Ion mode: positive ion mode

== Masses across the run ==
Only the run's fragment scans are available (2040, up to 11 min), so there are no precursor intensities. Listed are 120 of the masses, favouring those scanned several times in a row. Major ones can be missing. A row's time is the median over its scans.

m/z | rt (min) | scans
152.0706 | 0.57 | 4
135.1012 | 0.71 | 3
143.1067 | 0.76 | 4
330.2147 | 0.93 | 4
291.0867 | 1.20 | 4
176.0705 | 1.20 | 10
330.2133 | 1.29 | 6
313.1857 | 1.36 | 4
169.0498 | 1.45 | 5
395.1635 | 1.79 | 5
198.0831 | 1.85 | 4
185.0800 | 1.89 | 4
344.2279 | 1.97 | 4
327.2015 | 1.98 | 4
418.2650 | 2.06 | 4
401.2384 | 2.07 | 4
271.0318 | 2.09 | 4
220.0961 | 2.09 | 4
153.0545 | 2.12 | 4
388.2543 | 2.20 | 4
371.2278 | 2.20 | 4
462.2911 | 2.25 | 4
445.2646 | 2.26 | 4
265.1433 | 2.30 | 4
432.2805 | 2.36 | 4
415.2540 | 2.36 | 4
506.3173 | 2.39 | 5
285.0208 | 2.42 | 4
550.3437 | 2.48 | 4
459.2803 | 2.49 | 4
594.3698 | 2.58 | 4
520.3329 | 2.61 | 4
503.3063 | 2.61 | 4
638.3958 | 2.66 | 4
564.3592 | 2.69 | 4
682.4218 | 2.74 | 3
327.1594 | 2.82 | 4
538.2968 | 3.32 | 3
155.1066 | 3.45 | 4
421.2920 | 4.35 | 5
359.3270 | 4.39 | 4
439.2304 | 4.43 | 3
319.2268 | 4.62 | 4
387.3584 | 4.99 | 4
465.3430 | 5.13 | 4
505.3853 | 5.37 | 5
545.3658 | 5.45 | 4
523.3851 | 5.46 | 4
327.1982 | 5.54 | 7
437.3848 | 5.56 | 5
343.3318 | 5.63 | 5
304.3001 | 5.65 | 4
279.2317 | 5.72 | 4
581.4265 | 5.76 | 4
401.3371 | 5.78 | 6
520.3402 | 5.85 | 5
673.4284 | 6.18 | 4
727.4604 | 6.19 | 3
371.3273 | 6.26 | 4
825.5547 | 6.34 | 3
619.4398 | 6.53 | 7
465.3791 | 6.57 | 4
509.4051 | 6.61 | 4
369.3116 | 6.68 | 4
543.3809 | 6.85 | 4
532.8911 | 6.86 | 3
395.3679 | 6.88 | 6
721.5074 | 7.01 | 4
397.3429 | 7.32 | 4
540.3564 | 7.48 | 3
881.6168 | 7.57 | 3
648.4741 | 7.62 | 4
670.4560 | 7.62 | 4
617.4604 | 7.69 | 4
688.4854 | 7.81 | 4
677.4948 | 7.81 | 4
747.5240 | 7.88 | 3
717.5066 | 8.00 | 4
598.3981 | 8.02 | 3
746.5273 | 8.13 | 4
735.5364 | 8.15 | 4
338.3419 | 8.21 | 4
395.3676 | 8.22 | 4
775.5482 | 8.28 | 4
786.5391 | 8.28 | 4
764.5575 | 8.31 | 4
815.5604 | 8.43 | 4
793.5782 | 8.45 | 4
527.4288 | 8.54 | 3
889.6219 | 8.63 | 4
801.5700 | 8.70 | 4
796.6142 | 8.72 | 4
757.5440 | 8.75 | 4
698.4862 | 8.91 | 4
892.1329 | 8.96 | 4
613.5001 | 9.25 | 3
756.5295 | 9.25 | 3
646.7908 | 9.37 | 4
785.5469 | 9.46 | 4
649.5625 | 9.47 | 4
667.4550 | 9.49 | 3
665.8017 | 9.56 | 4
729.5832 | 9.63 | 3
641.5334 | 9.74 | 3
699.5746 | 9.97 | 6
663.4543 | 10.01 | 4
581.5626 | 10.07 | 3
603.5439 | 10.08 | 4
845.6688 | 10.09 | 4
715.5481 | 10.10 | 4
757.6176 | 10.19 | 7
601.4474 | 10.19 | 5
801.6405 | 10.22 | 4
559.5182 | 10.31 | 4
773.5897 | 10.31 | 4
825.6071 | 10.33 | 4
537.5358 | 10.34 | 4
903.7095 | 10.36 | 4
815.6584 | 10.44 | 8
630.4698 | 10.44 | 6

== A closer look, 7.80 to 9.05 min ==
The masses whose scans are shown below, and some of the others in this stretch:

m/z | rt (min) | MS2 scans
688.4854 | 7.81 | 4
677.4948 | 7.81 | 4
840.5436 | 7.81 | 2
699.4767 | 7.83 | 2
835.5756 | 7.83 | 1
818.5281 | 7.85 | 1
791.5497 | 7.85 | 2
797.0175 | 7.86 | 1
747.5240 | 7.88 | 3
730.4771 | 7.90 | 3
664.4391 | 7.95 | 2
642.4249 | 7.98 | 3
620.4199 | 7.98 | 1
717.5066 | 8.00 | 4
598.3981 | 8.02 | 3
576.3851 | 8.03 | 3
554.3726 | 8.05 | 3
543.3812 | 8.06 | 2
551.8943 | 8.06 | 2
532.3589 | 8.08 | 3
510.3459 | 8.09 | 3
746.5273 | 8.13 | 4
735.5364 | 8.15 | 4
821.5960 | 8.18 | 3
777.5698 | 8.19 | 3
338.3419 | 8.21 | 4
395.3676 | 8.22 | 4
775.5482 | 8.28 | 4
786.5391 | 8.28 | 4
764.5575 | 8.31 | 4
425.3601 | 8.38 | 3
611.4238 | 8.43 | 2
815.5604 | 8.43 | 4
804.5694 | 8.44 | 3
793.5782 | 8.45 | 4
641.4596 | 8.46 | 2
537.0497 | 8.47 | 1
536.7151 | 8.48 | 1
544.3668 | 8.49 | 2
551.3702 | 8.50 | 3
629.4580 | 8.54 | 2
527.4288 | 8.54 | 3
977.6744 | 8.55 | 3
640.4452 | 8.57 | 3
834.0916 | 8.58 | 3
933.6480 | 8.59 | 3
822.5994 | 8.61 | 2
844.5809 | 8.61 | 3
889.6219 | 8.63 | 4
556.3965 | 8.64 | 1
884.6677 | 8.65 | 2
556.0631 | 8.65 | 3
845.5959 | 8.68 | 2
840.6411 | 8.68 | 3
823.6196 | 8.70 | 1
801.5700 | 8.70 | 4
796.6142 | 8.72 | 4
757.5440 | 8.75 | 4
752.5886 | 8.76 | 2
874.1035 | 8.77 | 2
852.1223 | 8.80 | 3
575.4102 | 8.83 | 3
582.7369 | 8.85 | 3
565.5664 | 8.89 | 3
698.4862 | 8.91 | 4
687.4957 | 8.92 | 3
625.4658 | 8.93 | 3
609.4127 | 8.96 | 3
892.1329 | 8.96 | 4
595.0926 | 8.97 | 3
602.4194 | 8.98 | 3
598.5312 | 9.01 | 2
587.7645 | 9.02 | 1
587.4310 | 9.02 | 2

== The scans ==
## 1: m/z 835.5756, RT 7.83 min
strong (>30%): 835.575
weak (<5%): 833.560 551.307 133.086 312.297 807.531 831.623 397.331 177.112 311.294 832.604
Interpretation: Tentative composition C42H84NaO14+. Another ion of the same compound would help confirm this.

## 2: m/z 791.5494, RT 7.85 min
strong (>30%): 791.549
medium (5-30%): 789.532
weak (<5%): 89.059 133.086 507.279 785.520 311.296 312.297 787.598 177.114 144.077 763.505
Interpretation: Tentative composition C40H80NaO13+.

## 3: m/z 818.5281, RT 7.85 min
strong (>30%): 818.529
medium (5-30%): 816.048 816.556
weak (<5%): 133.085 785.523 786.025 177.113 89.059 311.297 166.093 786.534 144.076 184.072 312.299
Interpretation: Tentative composition C46H77NO9P+. A better scan would help confirm this.

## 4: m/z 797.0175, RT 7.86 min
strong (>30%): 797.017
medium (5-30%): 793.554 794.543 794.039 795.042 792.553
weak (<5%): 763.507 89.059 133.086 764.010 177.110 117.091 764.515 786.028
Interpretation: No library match. Formula: undetermined. Low-mass fragments fit 117.091 C6H13O2+, 89.059 C4H9O2+. Often a marker: 89.059 (polyethylene glycol unit); isomers are possible.

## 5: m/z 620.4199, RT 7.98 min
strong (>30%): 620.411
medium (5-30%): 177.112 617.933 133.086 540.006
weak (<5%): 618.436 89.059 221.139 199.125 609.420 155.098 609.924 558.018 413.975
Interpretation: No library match. Formula: undetermined. Low-mass fragments fit 89.059 C4H9O2+. Often a marker: 89.059 (polyethylene glycol unit); isomers are possible.

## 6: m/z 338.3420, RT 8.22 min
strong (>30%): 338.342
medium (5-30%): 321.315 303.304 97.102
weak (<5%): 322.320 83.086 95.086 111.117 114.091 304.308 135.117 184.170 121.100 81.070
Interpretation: Lipid FA 22:1 amide (C22H43NO, [M+H]+), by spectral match. Belongs to fatty acid amide.
Fragment ions:
- 81.070 C6H9+
- 83.086 C6H11+
- 95.086 C7H11+
- 97.102 C7H13+
- 111.117 C8H15+
- 114.091 C6H12NO+
- 121.100 C9H13+
- 135.117 C10H15+
- 184.170 C11H22NO+ (C11H22 lost)
- 303.304 C22H39+ (H2O + NH3 lost)
- 321.315 C22H41O+ (NH3 lost)
- 338.342 precursor

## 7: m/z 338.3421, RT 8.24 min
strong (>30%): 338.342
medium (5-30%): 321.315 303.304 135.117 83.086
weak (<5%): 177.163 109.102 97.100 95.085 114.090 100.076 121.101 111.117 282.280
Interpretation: Likely formula C22H43NO ([M+H]+, ion C22H44NO+). Confidence 0.96. Class: Fatty Acyls.
Fragment ions:
- 83.086 C6H11+
- 95.085 C7H11+
- 97.100 C7H13+
- 100.076 C5H10NO+
- 109.102 C8H13+
- 111.117 C8H15+
- 121.101 C9H13+
- 135.117 C10H15+
- 177.163 C13H21+
- 282.280 C18H36NO+ (C4H8 lost)
- 303.304 C22H39+ (H2O + NH3 lost)
- 321.315 C22H41O+ (NH3 lost)
- 338.342 precursor

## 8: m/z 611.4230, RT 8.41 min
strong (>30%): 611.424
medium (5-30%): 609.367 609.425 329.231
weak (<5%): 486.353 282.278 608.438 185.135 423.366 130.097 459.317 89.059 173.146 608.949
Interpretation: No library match. Formula: undetermined. Low-mass fragments fit 89.059 C4H9O2+. Often a marker: 89.059 (polyethylene glycol unit); isomers are possible.

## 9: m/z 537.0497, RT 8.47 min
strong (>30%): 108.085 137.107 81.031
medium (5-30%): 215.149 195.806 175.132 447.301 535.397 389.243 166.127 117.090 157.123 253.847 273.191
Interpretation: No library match. Formula: undetermined. Low-mass fragments fit 157.123 C9H17O2+, 137.107 C8H13N2+.

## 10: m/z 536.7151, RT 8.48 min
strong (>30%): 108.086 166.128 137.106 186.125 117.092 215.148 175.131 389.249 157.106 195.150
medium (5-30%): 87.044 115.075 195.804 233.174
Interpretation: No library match. Formula: undetermined. Low-mass fragments fit 117.092 C6H13O2+, 87.044 C4H7O2+.

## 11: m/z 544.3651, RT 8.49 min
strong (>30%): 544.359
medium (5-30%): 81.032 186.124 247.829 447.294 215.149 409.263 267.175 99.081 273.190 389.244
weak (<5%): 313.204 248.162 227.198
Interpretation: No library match. Formula: undetermined. Low-mass fragments fit 99.081 C6H11O+.

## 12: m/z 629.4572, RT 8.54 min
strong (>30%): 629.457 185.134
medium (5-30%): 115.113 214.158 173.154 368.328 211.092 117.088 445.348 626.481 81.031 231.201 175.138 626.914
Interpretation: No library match. Formula: undetermined.

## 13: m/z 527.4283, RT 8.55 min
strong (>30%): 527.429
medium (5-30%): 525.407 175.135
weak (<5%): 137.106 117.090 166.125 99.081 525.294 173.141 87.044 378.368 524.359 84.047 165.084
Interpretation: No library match. Formula: undetermined. Low-mass fragments fit 87.044 C4H7O2+.

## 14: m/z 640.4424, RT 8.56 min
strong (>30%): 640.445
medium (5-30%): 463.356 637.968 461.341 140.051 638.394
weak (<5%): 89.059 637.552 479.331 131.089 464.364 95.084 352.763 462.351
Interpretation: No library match. Formula: undetermined. Low-mass fragments fit 89.059 C4H9O2+. Often a marker: 89.059 (polyethylene glycol unit); isomers are possible.

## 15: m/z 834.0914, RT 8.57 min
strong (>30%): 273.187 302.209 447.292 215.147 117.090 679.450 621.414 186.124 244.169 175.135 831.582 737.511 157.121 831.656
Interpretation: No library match. Formula: undetermined.

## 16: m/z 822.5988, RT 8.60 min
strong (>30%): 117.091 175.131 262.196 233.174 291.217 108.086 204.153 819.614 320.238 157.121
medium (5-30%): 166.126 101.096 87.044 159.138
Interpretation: Tentative composition C47H85NO8P+. A better scan would help confirm this.

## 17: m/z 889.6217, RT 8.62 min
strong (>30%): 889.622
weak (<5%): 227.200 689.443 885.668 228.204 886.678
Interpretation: [M+Na]+ of C46H90O14; a weak lead is CCCCCCCCCCCC(=O)OCCOCCOCCOCCOCCOCCOCCOCCOCCOCCOCCOC(=O)CCCCCCCCCCC or something close to it. Confidence 0.68.
Fragment ions:
- 227.200 C14H27O2+
- 689.443 C34H66NaO12+
- 889.622 precursor

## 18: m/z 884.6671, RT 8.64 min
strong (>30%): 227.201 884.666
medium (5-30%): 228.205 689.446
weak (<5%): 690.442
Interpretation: Elutes with scan 17, and together they fit one molecule, C46H90O14, as [M+Na]+ there and [M+NH4]+ here. [M+NH4]+ of C46H90O14; a weak lead is CCCCCCCCCCCC(=O)OCCOCCOCCOCCOCCOCCOCCOCCOCCOCCOCCOC(=O)CCCCCCCCCCC or something close to it. Confidence 0.60. Class: Glycerolipids. Another ion of the same compound would help confirm this.
Fragment ions:
- 227.201 C14H27O2+
- 884.666 precursor

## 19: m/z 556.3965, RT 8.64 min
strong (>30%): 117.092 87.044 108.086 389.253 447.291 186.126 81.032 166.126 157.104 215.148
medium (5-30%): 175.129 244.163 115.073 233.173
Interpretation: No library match. Formula: undetermined. Low-mass fragments fit 117.092 C6H13O2+, 87.044 C4H7O2+.

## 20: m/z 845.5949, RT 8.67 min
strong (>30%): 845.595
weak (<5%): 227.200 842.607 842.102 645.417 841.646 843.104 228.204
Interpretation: Tentative composition C44H86NaO13+. Another ion of the same compound would help confirm this.

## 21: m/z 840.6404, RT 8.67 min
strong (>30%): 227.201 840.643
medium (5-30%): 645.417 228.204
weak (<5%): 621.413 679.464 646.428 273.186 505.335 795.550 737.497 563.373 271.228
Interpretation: [M+NH4]+ of C44H86O13; probably CCCCCCCCCCCC(=O)OCCOCCOCCOCCOCCOCCOCCOCCOCCOCCOC(=O)CCCCCCCCCCC or a near isomer. Confidence 0.77.
Fragment ions:
- 227.201 C14H27O2+
- 840.643 precursor

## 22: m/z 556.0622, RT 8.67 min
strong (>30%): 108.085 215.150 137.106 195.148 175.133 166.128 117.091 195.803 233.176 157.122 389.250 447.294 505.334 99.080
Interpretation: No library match. Formula: undetermined. Low-mass fragments fit 117.091 C6H13O2+.

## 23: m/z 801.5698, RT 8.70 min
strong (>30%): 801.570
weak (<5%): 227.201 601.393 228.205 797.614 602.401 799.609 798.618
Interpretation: Likely formula C42H82O12 ([M+Na]+, ion C42H82NaO12+). Confidence 0.83.
Possible structures for C42H82O12 [M+Na]+ (probability):
- CCCCCCCCCCCC(=O)OCCOCCOCCOCCOCCOCCOCCOCCOCCOC(=O)CCCCCCCCCCC, p=0.48
- CCCCCCCCCCCC(=O)OCC(O)COCC(O)COCCCCCCOCC(O)COCC(O)COC(=O)CCCCCCCCCCC (in silico), p=0.03
- none of these, p=0.49
Fragment ions:
- 227.201 C14H27O2+
- 601.393 C30H58NaO10+
- 801.570 precursor

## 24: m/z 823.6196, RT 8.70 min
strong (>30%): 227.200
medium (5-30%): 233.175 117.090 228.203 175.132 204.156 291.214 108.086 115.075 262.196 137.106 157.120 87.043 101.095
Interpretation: A weak lead: PS 37:0, C43H84NO10P, [M+NH4]+. Confidence 0.64.
Fragment ions:
- 87.043 C4H7O2+
- 101.095 C6H13O+
- 115.075 C6H11O2+
- 117.090 C6H13O2+
- 175.132 C9H19O3+
- 227.200 C14H27O2+
- 233.175 C12H25O4+

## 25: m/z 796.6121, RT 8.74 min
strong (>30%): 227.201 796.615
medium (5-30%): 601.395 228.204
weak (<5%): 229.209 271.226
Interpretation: Elutes with scan 23, and together they fit one molecule, C42H82O12, as [M+Na]+ there and [M+NH4]+ here. [M+NH4]+ of C42H82O12; probably CCCCCCCCCCCC(=O)OCCOCCOCCOCCOCCOCCOCCOCCOCCOC(=O)CCCCCCCCCCC or a near isomer. Confidence 0.72. Class: Glycerolipids.
Fragment ions:
- 227.201 C14H27O2+
- 796.615 precursor

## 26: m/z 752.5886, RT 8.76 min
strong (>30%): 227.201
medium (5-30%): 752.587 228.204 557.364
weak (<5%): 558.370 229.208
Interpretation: [M+NH4]+ of C40H78O11; probably CCCCCCCCCCCC(=O)OCCOCCOCCOCCOCCOCCOCCOCCOC(=O)CCCCCCCCCCC or a near isomer. Confidence 0.78. Class: Glycerolipids.
Fragment ions:
- 227.201 C14H27O2+
- 752.587 precursor

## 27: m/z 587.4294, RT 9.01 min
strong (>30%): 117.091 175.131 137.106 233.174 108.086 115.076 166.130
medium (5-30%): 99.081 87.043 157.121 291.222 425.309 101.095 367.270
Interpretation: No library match. Formula: undetermined. Low-mass fragments fit 115.076 C6H11O2+.

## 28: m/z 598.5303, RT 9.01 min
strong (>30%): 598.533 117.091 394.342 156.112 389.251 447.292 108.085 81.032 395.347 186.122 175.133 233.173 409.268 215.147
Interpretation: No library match. Formula: undetermined.

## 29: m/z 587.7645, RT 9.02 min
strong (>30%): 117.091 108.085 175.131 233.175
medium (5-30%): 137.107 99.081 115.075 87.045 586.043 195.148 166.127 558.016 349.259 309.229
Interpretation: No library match. Formula: undetermined. Low-mass fragments fit 137.107 C8H13N2+, 117.091 C6H13O2+, 99.081 C6H11O+, 87.045 C4H7O2+.

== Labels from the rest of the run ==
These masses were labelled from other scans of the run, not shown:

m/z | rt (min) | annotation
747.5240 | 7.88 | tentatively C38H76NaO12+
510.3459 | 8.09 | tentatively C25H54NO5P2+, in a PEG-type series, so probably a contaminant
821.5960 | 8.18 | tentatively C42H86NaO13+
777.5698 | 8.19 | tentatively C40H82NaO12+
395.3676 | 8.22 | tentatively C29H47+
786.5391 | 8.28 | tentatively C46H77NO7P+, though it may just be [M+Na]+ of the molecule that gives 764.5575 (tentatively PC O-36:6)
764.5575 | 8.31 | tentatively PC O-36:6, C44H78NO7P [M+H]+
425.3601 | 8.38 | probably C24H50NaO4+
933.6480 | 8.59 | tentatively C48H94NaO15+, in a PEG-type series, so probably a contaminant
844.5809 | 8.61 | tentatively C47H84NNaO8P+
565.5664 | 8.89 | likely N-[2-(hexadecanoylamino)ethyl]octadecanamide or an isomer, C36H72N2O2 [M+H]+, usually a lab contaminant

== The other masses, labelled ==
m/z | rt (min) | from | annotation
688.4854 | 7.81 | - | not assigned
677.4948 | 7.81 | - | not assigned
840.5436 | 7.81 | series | probably an ethoxylated polymer, one of a series 44.026 Da apart in neutral mass
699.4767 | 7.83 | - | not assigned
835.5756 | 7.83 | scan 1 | tentatively C42H84NaO14+
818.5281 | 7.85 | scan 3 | tentatively C46H77NO9P+
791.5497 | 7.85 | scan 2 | tentatively C40H80NaO13+
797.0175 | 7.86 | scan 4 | not assigned
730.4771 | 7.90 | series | probably an ethoxylated polymer, one of a series 44.026 Da apart in neutral mass
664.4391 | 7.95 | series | probably an ethoxylated polymer, one of a series 44.026 Da apart in neutral mass
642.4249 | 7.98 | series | probably an ethoxylated polymer, one of a series 44.026 Da apart in neutral mass
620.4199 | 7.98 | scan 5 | not assigned
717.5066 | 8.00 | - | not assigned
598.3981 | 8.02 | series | probably an ethoxylated polymer, one of a series 44.026 Da apart in neutral mass
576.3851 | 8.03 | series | probably an ethoxylated polymer, one of a series 44.026 Da apart in neutral mass
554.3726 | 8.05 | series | probably an ethoxylated polymer, one of a series 44.026 Da apart in neutral mass
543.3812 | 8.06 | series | probably an ethoxylated polymer, one of a series 44.026 Da apart in neutral mass
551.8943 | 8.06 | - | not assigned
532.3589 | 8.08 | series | probably an ethoxylated polymer, one of a series 44.026 Da apart in neutral mass
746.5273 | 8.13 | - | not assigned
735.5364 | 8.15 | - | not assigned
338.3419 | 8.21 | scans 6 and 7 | putatively FA 22:1 amide, C22H43NO [M+H]+, usually a lab contaminant
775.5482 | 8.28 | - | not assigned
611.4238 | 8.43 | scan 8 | not assigned
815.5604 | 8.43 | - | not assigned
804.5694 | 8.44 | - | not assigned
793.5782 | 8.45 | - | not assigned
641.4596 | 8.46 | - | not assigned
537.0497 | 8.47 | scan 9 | not assigned
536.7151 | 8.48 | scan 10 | not assigned
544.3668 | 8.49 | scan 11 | not assigned
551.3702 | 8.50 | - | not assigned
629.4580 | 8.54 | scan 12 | not assigned
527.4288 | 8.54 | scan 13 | not assigned
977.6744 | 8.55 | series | probably an ethoxylated polymer, one of a series 44.026 Da apart in neutral mass
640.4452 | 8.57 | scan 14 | not assigned
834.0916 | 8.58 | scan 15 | not assigned
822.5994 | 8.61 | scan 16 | tentatively C47H85NO8P+
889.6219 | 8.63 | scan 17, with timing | probably [M+Na]+ of the molecule that gives 884.6677 (C46H90O14), usually a lab contaminant
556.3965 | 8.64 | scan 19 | not assigned
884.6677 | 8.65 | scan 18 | tentatively CCCCCCCCCCCC(=O)OCCOCCOCCOCCOCCOCCOCCOCCOCCOCCOCCOC(=O)CCCCCCCCCCC or an isomer, C46H90O14 [M+NH4]+, usually a lab contaminant
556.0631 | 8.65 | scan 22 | not assigned
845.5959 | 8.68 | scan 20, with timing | probably [M+Na]+ of the molecule that gives 840.6411 (C44H86O13), usually a lab contaminant
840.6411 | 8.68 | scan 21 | likely CCCCCCCCCCCC(=O)OCCOCCOCCOCCOCCOCCOCCOCCOCCOCCOC(=O)CCCCCCCCCCC or an isomer, C44H86O13 [M+NH4]+, usually a lab contaminant
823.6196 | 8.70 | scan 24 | tentatively PS 37:0, C43H84NO10P [M+NH4]+
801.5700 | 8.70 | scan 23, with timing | probably [M+Na]+ of the molecule that gives 796.6142 (C42H82O12), usually a lab contaminant
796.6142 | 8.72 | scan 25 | likely CCCCCCCCCCCC(=O)OCCOCCOCCOCCOCCOCCOCCOCCOCCOC(=O)CCCCCCCCCCC or an isomer, C42H82O12 [M+NH4]+, usually a lab contaminant
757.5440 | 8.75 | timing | probably [M+Na]+ of the molecule that gives 752.5886 (C40H78O11), usually a lab contaminant
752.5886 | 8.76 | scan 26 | likely CCCCCCCCCCCC(=O)OCCOCCOCCOCCOCCOCCOCCOCCOC(=O)CCCCCCCCCCC or an isomer, C40H78O11 [M+NH4]+, usually a lab contaminant
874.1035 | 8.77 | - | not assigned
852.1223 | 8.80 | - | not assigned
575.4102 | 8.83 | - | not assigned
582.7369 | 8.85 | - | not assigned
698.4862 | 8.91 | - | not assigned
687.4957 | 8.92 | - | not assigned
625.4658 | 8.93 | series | probably an ethoxylated polymer, one of a series 44.026 Da apart in neutral mass
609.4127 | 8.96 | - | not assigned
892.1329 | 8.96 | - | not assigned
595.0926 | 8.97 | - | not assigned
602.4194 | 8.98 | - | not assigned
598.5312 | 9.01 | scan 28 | not assigned
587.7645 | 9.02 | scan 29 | not assigned
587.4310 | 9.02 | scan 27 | not assigned

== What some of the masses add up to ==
- At 8.65 min, 2 masses probably come from one molecule, tentatively CCCCCCCCCCCC(=O)OCCOCCOCCOCCOCCOCCOCCOCCOCCOCCOCCOC(=O)CCCCCCCCCCC or an isomer (C46H90O14), usually a lab contaminant: 884.6677 [M+NH4]+ and 889.6219 [M+Na]+.
- At 8.68 min, 2 masses probably come from one molecule, likely CCCCCCCCCCCC(=O)OCCOCCOCCOCCOCCOCCOCCOCCOCCOCCOC(=O)CCCCCCCCCCC or an isomer (C44H86O13), usually a lab contaminant: 840.6411 [M+NH4]+ and 845.5959 [M+Na]+.
- At 8.72 min, 2 masses probably come from one molecule, likely CCCCCCCCCCCC(=O)OCCOCCOCCOCCOCCOCCOCCOCCOCCOC(=O)CCCCCCCCCCC or an isomer (C42H82O12), usually a lab contaminant: 796.6142 [M+NH4]+ and 801.5700 [M+Na]+.
- At 8.76 min, 2 masses probably come from one molecule, likely CCCCCCCCCCCC(=O)OCCOCCOCCOCCOCCOCCOCCOCCOC(=O)CCCCCCCCCCC or an isomer (C40H78O11), usually a lab contaminant: 752.5886 [M+NH4]+ and 757.5440 [M+Na]+.